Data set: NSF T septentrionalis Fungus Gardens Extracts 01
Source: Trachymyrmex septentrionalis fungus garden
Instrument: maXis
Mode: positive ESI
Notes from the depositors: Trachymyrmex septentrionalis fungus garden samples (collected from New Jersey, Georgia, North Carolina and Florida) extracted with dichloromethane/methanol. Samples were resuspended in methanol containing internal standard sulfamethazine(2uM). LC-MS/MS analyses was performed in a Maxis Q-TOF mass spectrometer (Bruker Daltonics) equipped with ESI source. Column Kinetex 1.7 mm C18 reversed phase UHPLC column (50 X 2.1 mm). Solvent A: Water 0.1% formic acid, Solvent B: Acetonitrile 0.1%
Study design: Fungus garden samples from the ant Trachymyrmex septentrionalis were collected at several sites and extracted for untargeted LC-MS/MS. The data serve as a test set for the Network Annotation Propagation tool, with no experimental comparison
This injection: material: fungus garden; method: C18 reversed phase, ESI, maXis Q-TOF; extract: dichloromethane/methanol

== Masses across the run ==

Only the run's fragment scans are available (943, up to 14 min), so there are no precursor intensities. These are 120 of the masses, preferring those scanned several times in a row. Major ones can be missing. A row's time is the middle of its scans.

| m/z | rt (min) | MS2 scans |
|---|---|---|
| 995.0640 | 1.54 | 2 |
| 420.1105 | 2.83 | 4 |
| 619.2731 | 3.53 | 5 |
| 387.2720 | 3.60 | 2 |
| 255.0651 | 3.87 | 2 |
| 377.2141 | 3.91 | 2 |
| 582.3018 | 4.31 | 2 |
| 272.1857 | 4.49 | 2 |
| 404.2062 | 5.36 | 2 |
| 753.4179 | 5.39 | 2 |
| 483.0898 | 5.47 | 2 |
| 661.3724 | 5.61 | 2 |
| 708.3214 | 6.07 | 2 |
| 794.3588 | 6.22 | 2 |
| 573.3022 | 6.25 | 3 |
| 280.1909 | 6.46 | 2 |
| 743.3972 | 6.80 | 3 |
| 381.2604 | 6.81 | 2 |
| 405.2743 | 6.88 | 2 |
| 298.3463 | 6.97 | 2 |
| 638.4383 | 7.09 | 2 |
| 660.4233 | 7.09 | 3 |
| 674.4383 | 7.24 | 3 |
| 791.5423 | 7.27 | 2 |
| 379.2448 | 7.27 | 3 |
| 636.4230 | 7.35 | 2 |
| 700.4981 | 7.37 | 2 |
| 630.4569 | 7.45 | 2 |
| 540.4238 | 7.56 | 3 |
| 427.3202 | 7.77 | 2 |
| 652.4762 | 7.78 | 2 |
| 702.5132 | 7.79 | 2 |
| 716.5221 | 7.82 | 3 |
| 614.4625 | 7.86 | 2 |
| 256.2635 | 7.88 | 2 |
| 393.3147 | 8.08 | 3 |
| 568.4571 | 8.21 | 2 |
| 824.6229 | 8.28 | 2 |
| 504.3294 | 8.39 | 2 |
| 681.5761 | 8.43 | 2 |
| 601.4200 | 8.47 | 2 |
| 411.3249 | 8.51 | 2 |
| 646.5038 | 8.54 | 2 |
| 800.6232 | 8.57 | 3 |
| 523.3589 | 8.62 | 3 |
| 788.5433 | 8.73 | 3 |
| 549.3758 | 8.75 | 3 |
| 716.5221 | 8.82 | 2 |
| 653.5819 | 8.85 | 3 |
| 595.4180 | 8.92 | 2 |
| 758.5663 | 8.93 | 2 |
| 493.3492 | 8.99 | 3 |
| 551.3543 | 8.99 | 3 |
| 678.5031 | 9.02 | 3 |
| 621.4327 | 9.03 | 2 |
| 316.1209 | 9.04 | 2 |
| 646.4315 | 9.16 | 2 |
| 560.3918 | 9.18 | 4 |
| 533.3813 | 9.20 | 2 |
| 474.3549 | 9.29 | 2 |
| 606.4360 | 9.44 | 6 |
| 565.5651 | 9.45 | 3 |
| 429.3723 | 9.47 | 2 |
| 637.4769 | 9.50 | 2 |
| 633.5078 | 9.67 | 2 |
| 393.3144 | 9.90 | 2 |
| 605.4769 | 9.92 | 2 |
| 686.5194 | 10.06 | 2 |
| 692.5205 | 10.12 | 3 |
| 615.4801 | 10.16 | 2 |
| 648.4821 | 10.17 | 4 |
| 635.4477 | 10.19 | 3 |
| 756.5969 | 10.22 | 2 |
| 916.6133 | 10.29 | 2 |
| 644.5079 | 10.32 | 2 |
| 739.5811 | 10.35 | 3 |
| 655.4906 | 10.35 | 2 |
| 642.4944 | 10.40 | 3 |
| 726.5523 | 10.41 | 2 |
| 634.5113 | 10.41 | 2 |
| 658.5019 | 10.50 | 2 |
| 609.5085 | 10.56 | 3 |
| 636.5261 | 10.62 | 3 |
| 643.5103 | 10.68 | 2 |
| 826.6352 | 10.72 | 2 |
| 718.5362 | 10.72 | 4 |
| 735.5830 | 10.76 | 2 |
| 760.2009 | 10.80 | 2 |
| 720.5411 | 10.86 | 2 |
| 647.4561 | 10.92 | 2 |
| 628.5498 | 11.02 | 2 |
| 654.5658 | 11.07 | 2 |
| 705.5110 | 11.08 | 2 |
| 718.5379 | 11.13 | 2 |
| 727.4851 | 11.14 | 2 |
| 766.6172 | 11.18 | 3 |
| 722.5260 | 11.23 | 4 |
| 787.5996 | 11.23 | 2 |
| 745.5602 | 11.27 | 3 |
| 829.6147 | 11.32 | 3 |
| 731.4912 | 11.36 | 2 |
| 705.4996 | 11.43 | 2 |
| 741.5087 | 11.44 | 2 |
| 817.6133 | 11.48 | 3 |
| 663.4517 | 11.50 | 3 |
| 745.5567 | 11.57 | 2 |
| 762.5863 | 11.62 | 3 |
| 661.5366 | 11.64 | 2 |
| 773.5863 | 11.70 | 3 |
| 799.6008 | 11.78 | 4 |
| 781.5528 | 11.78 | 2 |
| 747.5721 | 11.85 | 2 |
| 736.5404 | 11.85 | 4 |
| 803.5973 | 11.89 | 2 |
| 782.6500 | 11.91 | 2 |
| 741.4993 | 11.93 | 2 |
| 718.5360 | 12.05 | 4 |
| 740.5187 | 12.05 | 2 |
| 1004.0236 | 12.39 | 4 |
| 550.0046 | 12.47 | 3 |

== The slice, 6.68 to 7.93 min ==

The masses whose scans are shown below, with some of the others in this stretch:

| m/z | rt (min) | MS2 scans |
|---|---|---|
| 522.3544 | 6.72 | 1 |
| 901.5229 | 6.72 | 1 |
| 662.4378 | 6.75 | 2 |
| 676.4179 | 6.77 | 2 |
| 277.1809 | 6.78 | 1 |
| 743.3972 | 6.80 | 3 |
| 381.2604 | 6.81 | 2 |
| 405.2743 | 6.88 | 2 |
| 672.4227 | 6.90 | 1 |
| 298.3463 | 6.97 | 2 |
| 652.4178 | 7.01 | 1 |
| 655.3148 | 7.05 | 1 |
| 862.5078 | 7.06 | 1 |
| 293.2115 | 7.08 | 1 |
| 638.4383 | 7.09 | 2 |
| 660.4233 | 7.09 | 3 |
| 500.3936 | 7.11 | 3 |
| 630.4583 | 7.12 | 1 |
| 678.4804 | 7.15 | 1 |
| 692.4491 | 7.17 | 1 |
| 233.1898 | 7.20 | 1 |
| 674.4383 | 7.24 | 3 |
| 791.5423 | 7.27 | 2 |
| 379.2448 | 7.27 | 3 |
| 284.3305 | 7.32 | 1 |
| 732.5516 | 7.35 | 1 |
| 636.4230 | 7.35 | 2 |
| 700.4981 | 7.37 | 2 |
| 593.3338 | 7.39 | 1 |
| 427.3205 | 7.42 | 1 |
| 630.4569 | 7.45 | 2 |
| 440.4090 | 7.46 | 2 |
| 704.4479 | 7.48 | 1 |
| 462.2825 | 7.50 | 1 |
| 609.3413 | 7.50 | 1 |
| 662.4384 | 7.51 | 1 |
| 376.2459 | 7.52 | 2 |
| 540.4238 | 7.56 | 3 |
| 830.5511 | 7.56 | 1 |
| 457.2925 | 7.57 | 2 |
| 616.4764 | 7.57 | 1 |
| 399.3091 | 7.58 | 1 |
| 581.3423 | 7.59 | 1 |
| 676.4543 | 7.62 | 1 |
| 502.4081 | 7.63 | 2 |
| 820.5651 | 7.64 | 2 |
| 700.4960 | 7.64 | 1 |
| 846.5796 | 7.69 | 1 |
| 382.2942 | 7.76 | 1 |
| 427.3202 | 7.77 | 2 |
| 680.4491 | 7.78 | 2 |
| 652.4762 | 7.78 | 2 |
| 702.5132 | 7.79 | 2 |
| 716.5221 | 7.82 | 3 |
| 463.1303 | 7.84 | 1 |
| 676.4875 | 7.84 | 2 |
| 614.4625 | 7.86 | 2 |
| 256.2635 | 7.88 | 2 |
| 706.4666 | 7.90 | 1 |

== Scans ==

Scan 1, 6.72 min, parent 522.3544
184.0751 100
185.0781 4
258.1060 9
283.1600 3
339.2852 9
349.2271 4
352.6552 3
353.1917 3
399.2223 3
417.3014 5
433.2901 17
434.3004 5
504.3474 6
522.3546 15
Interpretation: The ion is C26H53NO7P+. Likely class: Glycerophospholipids.
Assigned peaks: 522.3546 = precursor; 417.3014 = C26H41O4+; 184.0751 = C12H10NO+

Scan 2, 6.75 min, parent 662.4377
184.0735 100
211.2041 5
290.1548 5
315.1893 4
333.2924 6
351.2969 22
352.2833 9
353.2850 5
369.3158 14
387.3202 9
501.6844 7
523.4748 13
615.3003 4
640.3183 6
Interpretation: C34H65NO9P+; most likely C34H66NO10P as [M+H-H2O]+. No structure assigned. Likely class: Glycerophospholipids.
Assigned peaks: 353.2850 = C25H37O+; 352.2833 = C21H38NO3+; 290.1548 = C20H20NO+; 184.0735 = C5H15NO4P+

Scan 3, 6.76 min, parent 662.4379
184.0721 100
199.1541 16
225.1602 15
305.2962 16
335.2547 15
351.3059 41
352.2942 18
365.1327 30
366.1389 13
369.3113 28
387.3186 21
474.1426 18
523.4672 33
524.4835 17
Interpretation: Tentatively the lipid PS 28:0 (C34H66NO10P, [M+H-H2O]+).

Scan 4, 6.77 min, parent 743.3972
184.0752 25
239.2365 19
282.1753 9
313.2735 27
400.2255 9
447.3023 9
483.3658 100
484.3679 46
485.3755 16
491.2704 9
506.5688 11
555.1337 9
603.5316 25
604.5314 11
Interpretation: Probably PI 25:1;O2, C34H63O15P, as [M+H]+.
Assigned peaks: 485.3755 = C28H54O4P+; 483.3658 = C28H51O6+; 313.2735 = C19H37O3+; 239.2365 = C16H31O+

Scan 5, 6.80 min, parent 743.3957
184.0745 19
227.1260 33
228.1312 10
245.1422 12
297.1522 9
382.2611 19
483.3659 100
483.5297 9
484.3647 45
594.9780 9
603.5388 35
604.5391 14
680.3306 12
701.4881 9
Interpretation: Tentative composition C34H64O15P+. This scan alone may not settle the call.

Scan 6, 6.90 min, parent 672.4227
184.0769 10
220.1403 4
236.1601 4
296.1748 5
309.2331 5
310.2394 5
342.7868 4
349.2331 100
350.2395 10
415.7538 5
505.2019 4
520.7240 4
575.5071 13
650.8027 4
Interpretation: Tentative composition C35H63NO9P+. Another ion of the same compound would help confirm this. Much of the strong signal is not assigned to this ion.

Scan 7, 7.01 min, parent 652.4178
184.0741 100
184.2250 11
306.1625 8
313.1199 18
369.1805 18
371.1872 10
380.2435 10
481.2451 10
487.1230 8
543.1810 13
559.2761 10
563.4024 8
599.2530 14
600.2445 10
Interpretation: Tentatively the lipid PS 26:0 (C32H62NO10P, [M+H]+).
Assigned peaks: 313.1199 = C15H22O5P+; 184.0741 = C5H15NO4P+

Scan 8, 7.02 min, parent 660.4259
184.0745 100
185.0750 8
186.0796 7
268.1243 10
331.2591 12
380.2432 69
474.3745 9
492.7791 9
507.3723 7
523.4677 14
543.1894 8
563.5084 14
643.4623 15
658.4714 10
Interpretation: Tentative composition C34H63NO9P+. This scan alone may not settle the call.

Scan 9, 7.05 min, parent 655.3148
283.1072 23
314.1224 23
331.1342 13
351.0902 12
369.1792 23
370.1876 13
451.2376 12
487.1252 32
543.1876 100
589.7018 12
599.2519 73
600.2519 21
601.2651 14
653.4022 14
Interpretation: Ion C35H40FN8O4+; neutral C35H39FN8O4, RDBE 20; structure open.
Assigned peaks: 601.2651 = C31H34FN8O4+ loss of C4H6; 599.2519 = C31H32FN8O4+ loss of C4H8; 543.1876 = C27H24FN8O4+ loss of C8H16; 487.1252 = C23H16FN8O4+ loss of C12H24

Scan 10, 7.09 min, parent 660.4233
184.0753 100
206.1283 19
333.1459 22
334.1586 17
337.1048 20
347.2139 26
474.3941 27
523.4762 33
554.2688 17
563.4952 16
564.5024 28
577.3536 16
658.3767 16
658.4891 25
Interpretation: Tentative composition C34H63NO9P+. This scan alone may not settle the call.

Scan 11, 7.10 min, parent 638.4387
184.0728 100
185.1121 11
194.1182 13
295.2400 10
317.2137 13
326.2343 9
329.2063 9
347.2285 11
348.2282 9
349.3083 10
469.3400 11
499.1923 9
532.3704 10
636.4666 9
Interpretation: Tentatively the lipid PS O-26:0 (C32H64NO9P, [M+H]+).
Assigned peaks: 469.3400 = C26H47NO6+•; 349.3083 = C23H41O2+; 348.2282 = C17H35NO4P+; 317.2137 = C23H27N+•; 295.2400 = C15H36O3P+; 194.1182 = C11H16NO2+; 184.0728 = C5H15NO4P+

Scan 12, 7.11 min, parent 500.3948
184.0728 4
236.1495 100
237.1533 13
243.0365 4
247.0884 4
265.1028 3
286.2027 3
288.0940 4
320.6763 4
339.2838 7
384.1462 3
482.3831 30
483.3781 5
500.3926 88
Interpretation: C28H54NO6+; most likely C28H53NO6 as [M+H]+. No structure assigned.
Assigned peaks: 500.3926 = precursor; 482.3831 = C28H52NO5+ loss of H2O; 236.1495 = C10H22NO5+

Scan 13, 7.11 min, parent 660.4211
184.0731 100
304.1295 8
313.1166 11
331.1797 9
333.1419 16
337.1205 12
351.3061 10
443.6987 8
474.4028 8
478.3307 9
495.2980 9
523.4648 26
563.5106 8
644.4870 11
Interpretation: Tentative composition C32H64NNaO9P+. Another ion of the same compound would help confirm this.
Assigned peaks: 313.1166 = C13H23NaO5P+

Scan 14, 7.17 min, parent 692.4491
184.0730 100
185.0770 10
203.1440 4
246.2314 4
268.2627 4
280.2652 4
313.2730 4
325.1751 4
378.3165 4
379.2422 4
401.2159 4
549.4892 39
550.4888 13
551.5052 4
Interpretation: C35H67NO10P+; most likely C35H66NO10P as [M+H]+. No structure assigned. Likely class: Glycerophospholipids.
Assigned peaks: 378.3165 = C27H40N+; 313.2730 = C19H37O3+; 184.0730 = C5H15NO4P+

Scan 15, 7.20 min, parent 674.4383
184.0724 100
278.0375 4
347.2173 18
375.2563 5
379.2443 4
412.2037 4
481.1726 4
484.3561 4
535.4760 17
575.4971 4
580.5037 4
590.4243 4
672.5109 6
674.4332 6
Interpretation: Probably PS 29:1, C35H66NO10P, as [M+H-H2O]+.
Assigned peaks: 674.4332 = precursor; 184.0724 = C5H15NO4P+

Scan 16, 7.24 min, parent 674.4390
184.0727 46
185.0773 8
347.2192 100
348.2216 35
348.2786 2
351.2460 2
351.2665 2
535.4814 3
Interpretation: Tentative composition C35H65NO9P+.

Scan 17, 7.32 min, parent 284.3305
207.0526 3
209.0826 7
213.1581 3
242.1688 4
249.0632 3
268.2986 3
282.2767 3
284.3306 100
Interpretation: Tentative composition C19H42N+.

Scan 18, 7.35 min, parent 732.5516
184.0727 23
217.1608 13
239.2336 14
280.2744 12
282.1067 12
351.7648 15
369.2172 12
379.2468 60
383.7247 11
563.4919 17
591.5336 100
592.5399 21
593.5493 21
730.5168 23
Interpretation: The ion is C40H79NO8P+. Likely class: Glycerophospholipids.
Assigned peaks: 593.5493 = C38H73O4+ loss of C2H6NO4P; 591.5336 = C38H71O4+ loss of C2H8NO4P; 379.2468 = C22H35O5+; 369.2172 = C20H34O4P+; 184.0727 = C5H15NO4P+

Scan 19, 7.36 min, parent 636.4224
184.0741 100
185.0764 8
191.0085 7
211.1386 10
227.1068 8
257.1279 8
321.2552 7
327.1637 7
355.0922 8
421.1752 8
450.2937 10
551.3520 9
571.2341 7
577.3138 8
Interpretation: Tentative composition C32H63NO9P+. Likely class: Glycerophospholipids.
Assigned peaks: 321.2552 = C17H38O3P+; 227.1068 = C15H15O2+; 184.0741 = C5H15NO4P+

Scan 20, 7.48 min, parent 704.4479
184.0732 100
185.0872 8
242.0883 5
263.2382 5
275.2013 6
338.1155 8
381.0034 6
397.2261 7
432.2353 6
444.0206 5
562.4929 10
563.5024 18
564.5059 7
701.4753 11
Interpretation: Tentative composition C36H67NO10P+. Likely class: Glycerophospholipids.
Assigned peaks: 432.2353 = C17H39NO9P+; 338.1155 = C16H21NO5P+; 275.2013 = C18H27O2+; 184.0732 = C5H15NO4P+

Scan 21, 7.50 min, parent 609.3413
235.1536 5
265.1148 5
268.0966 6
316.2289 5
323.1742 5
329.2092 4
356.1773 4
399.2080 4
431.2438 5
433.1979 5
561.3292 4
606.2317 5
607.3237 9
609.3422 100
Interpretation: Tentative composition C34H50NaO8+. Another ion of the same compound would help confirm this.

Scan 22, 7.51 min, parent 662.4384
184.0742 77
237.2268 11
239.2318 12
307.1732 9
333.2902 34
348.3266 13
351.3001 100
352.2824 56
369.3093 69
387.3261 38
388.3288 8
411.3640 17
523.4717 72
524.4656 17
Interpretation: Tentative composition C34H65NO9P+.

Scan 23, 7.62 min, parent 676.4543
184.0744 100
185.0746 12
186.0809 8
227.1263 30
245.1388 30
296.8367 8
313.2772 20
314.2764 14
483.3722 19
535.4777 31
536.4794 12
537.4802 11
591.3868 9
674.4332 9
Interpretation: Tentative composition C35H67NO9P+. This scan alone may not settle the call.

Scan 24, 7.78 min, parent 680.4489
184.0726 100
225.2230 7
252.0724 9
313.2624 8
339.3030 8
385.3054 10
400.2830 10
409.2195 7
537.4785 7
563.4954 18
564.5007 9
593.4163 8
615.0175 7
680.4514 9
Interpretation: Probably PS 28:0, C34H66NO10P, as [M+H]+.
Assigned peaks: 680.4514 = precursor; 593.4163 = C31H62O8P+ loss of C3H5NO2; 400.2830 = C18H43NO6P+; 339.3030 = C25H39+; 184.0726 = C5H15NO4P+

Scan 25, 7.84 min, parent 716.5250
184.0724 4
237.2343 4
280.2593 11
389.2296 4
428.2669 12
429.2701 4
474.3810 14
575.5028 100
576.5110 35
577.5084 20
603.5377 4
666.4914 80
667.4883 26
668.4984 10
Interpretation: Fragments are those of a phosphatidylethanolamine. Mass fits PE 34:2, C39H74NO8P, as [M+H]+. Sum composition; the individual chains are not resolved.
Assigned peaks: 576.5110 = C33H71NO4P+ loss of C6H4O4; 575.5028 = C37H67O4+ loss of C2H8NO4P; 428.2669 = C23H41O5P+•; 389.2296 = C16H38O8P+

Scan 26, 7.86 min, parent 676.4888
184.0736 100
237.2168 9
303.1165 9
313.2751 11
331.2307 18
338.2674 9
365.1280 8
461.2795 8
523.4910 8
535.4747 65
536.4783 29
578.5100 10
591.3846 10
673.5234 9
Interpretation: The ion is C36H71NO8P+. Likely class: Glycerophospholipids.
Assigned peaks: 338.2674 = C20H36NO3+; 331.2307 = C24H29N+•; 313.2751 = C22H35N+•; 184.0736 = C5H15NO4P+

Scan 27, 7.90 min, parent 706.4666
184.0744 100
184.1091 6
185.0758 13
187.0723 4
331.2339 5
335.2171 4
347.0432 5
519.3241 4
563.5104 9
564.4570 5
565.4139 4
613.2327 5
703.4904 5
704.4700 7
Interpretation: Tentative composition C36H69NO10P+. This scan alone may not settle the call.

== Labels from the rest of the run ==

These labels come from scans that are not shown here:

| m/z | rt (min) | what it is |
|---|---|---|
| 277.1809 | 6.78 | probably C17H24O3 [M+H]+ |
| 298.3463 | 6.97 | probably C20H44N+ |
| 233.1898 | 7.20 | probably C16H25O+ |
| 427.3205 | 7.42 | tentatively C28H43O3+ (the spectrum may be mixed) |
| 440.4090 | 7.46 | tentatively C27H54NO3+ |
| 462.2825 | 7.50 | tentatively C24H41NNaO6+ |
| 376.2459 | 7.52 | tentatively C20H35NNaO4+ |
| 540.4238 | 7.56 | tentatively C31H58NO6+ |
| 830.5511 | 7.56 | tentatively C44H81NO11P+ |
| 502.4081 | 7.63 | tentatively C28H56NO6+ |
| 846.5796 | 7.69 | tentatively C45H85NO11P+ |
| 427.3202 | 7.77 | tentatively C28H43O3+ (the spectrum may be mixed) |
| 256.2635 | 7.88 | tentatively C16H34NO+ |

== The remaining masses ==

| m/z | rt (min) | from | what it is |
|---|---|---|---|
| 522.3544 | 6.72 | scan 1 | C26H53NO7P+ |
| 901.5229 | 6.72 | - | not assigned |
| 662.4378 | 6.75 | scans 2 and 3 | tentatively PS 28:0, C34H66NO10P [M+H-H2O]+ |
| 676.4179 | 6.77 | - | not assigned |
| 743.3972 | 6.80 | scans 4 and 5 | likely PI 25:1;O2, C34H63O15P [M+H]+ |
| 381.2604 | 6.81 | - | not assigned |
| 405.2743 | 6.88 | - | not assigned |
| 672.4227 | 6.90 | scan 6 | tentatively C35H63NO9P+ (the spectrum may be mixed) |
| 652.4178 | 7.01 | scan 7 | tentatively PS 26:0, C32H62NO10P [M+H]+ |
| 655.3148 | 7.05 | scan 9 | C35H40FN8O4+ |
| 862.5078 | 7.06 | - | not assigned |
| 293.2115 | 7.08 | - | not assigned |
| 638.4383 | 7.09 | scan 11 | tentatively PS O-26:0, C32H64NO9P [M+H]+ |
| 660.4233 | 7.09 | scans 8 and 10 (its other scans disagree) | tentatively C34H63NO9P+ |
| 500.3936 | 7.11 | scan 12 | probably C28H53NO6 [M+H]+ |
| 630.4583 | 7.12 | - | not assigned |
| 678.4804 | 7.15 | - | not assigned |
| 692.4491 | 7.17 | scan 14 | probably C35H66NO10P [M+H]+ |
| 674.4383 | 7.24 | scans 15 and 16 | likely PS 29:1, C35H66NO10P [M+H-H2O]+ |
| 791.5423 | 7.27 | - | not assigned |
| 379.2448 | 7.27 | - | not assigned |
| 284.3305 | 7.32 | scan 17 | tentatively C19H42N+ |
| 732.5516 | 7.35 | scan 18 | C40H79NO8P+ |
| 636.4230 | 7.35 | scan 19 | tentatively C32H63NO9P+ |
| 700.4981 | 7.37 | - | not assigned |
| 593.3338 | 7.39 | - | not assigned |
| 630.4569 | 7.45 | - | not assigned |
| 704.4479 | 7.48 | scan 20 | tentatively C36H67NO10P+ |
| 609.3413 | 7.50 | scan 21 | tentatively C34H50NaO8+ |
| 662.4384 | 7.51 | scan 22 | tentatively C34H65NO9P+ |
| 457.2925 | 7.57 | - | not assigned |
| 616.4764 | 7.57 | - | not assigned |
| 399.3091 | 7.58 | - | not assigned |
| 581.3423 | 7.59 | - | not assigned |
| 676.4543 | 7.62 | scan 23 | tentatively C35H67NO9P+ |
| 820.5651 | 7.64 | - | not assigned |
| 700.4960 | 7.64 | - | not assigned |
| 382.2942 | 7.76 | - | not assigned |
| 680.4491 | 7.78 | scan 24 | likely PS 28:0, C34H66NO10P [M+H]+ |
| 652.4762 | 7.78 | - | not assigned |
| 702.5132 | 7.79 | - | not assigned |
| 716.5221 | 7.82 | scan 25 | PE 34:2, C39H74NO8P [M+H]+ |
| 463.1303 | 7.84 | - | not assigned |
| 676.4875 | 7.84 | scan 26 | C36H71NO8P+ |
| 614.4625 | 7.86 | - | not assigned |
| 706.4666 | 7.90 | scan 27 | tentatively C36H69NO10P+ |